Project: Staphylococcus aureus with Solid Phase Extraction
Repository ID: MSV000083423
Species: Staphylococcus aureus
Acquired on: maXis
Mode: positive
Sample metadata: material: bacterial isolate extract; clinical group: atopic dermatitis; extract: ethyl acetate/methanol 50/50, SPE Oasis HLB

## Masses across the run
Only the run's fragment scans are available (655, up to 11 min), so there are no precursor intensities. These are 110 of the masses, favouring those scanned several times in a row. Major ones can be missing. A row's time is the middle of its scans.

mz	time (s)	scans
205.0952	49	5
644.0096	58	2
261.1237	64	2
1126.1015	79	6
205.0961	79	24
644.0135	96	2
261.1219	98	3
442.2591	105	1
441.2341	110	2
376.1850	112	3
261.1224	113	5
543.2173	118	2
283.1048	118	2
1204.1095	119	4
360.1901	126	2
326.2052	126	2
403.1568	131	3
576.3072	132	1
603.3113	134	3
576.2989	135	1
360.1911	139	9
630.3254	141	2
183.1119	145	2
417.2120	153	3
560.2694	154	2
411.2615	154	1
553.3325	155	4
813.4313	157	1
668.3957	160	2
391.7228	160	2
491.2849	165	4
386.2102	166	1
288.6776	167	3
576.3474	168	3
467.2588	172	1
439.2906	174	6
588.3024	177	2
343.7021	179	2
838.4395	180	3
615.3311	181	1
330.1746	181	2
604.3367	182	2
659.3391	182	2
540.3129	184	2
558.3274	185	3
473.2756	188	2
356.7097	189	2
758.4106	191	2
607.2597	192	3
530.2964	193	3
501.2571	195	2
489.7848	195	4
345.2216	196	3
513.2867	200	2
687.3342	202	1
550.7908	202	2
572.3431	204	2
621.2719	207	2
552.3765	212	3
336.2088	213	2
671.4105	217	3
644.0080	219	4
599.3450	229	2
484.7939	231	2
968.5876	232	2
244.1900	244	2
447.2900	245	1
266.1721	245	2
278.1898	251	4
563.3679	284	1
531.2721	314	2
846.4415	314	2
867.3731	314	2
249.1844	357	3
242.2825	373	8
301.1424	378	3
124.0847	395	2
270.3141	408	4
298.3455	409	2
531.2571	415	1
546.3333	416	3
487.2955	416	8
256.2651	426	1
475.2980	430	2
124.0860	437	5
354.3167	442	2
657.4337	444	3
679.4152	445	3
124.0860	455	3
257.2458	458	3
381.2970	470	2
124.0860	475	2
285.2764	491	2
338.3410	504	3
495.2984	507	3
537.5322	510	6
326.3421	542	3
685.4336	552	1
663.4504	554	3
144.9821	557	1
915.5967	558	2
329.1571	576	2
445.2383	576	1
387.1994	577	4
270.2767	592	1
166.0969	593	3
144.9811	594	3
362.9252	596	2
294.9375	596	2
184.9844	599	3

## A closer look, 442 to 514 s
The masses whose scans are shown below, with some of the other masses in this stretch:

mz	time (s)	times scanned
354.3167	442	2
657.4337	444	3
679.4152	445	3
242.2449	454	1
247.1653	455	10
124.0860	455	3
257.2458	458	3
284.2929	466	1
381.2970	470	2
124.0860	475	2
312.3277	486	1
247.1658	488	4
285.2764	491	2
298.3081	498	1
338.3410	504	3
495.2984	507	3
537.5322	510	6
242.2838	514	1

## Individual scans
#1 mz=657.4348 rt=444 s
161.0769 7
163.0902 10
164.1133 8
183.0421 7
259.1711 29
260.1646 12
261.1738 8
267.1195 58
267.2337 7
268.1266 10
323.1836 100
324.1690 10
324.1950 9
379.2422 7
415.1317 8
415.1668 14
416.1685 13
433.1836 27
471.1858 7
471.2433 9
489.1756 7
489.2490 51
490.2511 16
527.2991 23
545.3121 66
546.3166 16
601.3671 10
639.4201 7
[M+H]+ of C39H60O8; best candidate, uncertain: CC(C)(C)c1cc(CCC(=O)OCC(CO)(CO)COC(=O)CCc2cc(C(C)(C)C)c(O)c(C(C)(C)C)c2)cc(C(C)(C)C)c1O. Estimated probability 0.56. Likely class: Benzene and substituted derivatives.
Ranked candidates for C39H60O8 [M+H]+:
CC(C)(C)c1cc(CCC(=O)OCC(CO)(CO)COC(=O)CCc2cc(C(C)(C)C)c(O)c(C(C)(C)C)c2)cc(C(C)(C)C)c1O, p=0.56
CC(C)(C)c1cc(CCC(=O)OCC(C)(COC(=O)CCc2cc(C(C)(C)C)c(O)c(C(C)(C)C)c2)C(O)O)cc(C(C)(C)C)c1O, p=0.04
not listed, p=0.40
Peak formulas, by exact mass:
183.0421: C12H7O2+
259.1711: C17H23O2+
267.1195: C14H19O5+
267.2337: C17H31O2+
323.1836: C18H27O5+
379.2422: C22H35O5+
433.1836: C23H29O8+
489.2490: C27H37O8+
527.2991: C31H43O7+
545.3121: C31H45O8+
601.3671: C35H53O8+
639.4201: C39H59O7+

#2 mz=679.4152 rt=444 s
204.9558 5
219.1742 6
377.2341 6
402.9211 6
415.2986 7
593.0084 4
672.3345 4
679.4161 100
Appears at about the same time as scan 1, and the two masses fit one molecule, C39H60O8, as [M+H]+ there and [M+Na]+ here. That would make the ion C39H60NaO8+.

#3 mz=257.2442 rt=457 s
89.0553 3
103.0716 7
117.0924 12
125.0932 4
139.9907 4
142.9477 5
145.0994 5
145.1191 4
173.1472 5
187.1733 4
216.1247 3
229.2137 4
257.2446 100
Best ion formula, uncertain: C16H33O2+. A better scan would help confirm this.

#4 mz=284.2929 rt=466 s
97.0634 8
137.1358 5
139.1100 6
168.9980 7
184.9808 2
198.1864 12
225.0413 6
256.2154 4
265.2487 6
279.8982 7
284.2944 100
Best ion formula, uncertain: C18H38NO+.

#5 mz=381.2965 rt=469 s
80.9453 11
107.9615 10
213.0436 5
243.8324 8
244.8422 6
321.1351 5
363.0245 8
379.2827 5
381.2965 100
Ion formula C21H42NaO4+; adduct and structure open. This ion alone may not settle the call.

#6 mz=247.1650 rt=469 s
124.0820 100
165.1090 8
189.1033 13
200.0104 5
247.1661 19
Ion formula C12H19N6+; adduct and structure open. A better scan would help confirm this. Some main peaks are unassigned, so the spectrum may be mixed.

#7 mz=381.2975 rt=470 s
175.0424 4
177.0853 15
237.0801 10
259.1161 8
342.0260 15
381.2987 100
Ion formula C21H42NaO4+; adduct and structure open. This ion alone may not settle the call.

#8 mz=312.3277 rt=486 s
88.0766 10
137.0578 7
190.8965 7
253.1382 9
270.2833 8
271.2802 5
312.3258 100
Best ion formula, uncertain: C20H42NO+.

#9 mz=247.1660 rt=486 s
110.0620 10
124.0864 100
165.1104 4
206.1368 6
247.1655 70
Best ion formula, uncertain: C12H19N6+. A better scan would help confirm this. Estimated probability 0.83.
Peak formulas, by exact mass:
124.0864: C6H10N3+
247.1655: C12H19N6+ (precursor)

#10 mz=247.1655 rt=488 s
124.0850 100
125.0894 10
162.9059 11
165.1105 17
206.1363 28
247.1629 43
Best ion formula, uncertain: C12H19N6+. A better scan would help confirm this. Estimated probability 0.83.
Peak formulas, by exact mass:
124.0850: C6H10N3+
247.1629: C12H19N6+ (precursor)

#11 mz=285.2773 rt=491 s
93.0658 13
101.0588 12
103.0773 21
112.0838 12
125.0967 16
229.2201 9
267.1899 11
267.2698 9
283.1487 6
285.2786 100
Ion formula C18H37O2+; adduct and structure open. A better scan would help confirm this.

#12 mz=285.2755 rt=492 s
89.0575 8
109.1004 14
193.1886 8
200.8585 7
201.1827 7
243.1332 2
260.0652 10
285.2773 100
Best ion formula, uncertain: C18H37O2+. A better scan would help confirm this.

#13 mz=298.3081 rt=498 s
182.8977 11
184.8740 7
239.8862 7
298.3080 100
Best ion formula, uncertain: C19H40NO+.

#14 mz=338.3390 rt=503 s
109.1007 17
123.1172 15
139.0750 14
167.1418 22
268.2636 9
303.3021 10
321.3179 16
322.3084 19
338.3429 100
Likely formula C22H43NO ([M+H]+, ion C22H44NO+). Estimated probability 0.74.
Peak formulas, by exact mass:
109.1007: C8H13+
123.1172: C9H15+
167.1418: C11H19O+
268.2636: C17H34NO+
303.3021: C22H39+
322.3084: C21H40NO+
338.3429: C22H44NO+ (precursor)

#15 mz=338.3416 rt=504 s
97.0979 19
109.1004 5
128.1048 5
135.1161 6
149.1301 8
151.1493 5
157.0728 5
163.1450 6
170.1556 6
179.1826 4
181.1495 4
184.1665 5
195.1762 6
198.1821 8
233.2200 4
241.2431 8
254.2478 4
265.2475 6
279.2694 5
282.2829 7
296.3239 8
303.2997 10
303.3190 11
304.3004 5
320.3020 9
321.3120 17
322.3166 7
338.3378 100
Best ion formula, uncertain: C22H44NO+.

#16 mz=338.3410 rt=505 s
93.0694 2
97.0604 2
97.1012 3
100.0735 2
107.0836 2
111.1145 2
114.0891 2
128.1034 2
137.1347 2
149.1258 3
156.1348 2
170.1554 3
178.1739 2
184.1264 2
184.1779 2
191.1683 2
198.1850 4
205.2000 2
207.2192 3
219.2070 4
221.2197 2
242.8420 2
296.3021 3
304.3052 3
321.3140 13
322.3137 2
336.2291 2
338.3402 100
A weak lead: FA 22:1 amide, C22H43NO, [M+H]+.

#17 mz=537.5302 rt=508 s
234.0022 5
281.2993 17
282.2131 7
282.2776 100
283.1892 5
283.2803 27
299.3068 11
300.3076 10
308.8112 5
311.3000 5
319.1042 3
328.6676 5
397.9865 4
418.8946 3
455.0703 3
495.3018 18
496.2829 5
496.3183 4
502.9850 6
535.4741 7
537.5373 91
Tentatively N-[2-(hexadecanoylamino)ethyl]hexadecanamide, CCCCCCCCCCCCCCCC(=O)NCCNC(=O)CCCCCCCCCCCCCCC or a related isomer (C34H68N2O2, [M+H]+). Estimated probability 0.62. Likely class: Fatty Acyls. A better scan would help confirm this.
Peak formulas, by exact mass:
282.2776: C18H36NO+
299.3068: C18H39N2O+
537.5373: C34H69N2O2+ (precursor)

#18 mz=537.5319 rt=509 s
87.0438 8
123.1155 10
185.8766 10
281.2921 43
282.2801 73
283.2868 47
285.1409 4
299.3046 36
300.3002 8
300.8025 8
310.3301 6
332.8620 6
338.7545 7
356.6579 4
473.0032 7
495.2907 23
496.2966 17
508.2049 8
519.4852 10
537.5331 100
Tentatively N-[2-(hexadecanoylamino)ethyl]hexadecanamide, CCCCCCCCCCCCCCCC(=O)NCCNC(=O)CCCCCCCCCCCCCCC or a related isomer (C34H68N2O2, [M+H]+). Estimated probability 0.62. Likely class: Fatty Acyls.
Peak formulas, by exact mass:
87.0438: C4H7O2+
123.1155: C9H15+
281.2921: C18H37N2+
282.2801: C18H36NO+
299.3046: C18H39N2O+
537.5331: C34H69N2O2+ (precursor)

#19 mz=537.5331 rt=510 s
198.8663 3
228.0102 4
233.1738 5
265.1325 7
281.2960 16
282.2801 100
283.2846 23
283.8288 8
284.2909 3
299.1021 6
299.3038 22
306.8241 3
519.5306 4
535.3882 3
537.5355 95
Tentatively N-[2-(hexadecanoylamino)ethyl]hexadecanamide, CCCCCCCCCCCCCCCC(=O)NCCNC(=O)CCCCCCCCCCCCCCC or a related isomer (C34H68N2O2, [M+H]+). Estimated probability 0.66. Likely class: Fatty Acyls.
Peak formulas, by exact mass:
281.2960: C18H37N2+
282.2801: C18H36NO+
299.3038: C18H39N2O+
537.5355: C34H69N2O2+ (precursor)

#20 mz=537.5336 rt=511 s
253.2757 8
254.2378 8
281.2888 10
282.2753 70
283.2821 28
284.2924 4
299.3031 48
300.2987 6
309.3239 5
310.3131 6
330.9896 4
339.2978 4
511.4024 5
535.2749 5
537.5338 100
Tentatively N-[2-(hexadecanoylamino)ethyl]hexadecanamide, CCCCCCCCCCCCCCCC(=O)NCCNC(=O)CCCCCCCCCCCCCCC or a related isomer (C34H68N2O2, [M+H]+). Estimated probability 0.65. Likely class: Fatty Acyls.
Peak formulas, by exact mass:
282.2753: C18H36NO+
284.2924: C18H38NO+
299.3031: C18H39N2O+
309.3239: C20H41N2+
339.2978: C20H39N2O2+
537.5338: C34H69N2O2+ (precursor)

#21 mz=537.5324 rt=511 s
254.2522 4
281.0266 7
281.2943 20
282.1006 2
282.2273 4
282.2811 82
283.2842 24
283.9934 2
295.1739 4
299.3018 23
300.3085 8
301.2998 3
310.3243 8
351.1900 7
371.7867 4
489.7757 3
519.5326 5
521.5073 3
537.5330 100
Tentatively N-[2-(hexadecanoylamino)ethyl]hexadecanamide, CCCCCCCCCCCCCCCC(=O)NCCNC(=O)CCCCCCCCCCCCCCC or a related isomer (C34H68N2O2, [M+H]+). Estimated probability 0.65. Likely class: Fatty Acyls.
Peak formulas, by exact mass:
281.2943: C18H37N2+
282.2811: C18H36NO+
299.3018: C18H39N2O+
537.5330: C34H69N2O2+ (precursor)

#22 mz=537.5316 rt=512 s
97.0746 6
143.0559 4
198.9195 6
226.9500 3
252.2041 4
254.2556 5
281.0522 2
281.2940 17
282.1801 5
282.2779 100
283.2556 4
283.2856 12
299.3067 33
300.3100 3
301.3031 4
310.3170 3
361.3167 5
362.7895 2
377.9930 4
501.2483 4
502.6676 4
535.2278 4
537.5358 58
Tentatively N-[2-(hexadecanoylamino)ethyl]hexadecanamide, CCCCCCCCCCCCCCCC(=O)NCCNC(=O)CCCCCCCCCCCCCCC or a related isomer (C34H68N2O2, [M+H]+). Estimated probability 0.63. Likely class: Fatty Acyls. A better scan would help confirm this.
Peak formulas, by exact mass:
97.0746: C5H9N2+
281.2940: C18H37N2+
282.2779: C18H36NO+
299.3067: C18H39N2O+
537.5358: C34H69N2O2+ (precursor)

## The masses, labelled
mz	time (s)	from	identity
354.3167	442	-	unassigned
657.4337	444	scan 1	tentatively CC(C)(C)c1cc(CCC(=O)OCC(CO)(CO)COC(=O)CCc2cc(C(C)(C)C)c(O)c(C(C)(C)C)c2)cc(C(C)(C)C)c1O, C39H60O8 [M+H]+, usually a lab contaminant
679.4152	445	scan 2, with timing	probably [M+Na]+ of the molecule that gives 657.4337 (C39H60O8), usually a lab contaminant
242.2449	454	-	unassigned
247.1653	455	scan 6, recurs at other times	probably C12H19N6+ (the spectrum may be mixed) (perhaps background, or a peak's tail)
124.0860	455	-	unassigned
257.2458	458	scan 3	tentatively C16H33O2+
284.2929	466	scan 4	tentatively C18H38NO+
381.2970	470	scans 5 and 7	probably C21H42NaO4+
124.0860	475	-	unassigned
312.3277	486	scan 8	tentatively C20H42NO+
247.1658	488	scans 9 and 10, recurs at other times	tentatively C12H19N6+ (perhaps background, or a peak's tail)
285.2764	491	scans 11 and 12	probably C18H37O2+
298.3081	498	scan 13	tentatively C19H40NO+
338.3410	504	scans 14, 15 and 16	tentatively FA 22:1 amide, C22H43NO [M+H]+, usually a lab contaminant
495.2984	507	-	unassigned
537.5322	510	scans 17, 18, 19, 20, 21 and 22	tentatively N-[2-(hexadecanoylamino)ethyl]hexadecanamide or an isomer, C34H68N2O2 [M+H]+, usually a lab contaminant
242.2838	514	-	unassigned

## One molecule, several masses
- At 444 s, 2 masses probably come from one molecule, tentatively CC(C)(C)c1cc(CCC(=O)OCC(CO)(CO)COC(=O)CCc2cc(C(C)(C)C)c(O)c(C(C)(C)C)c2)cc(C(C)(C)C)c1O (C39H60O8), usually a lab contaminant: 657.4337 [M+H]+ and 679.4152 [M+Na]+.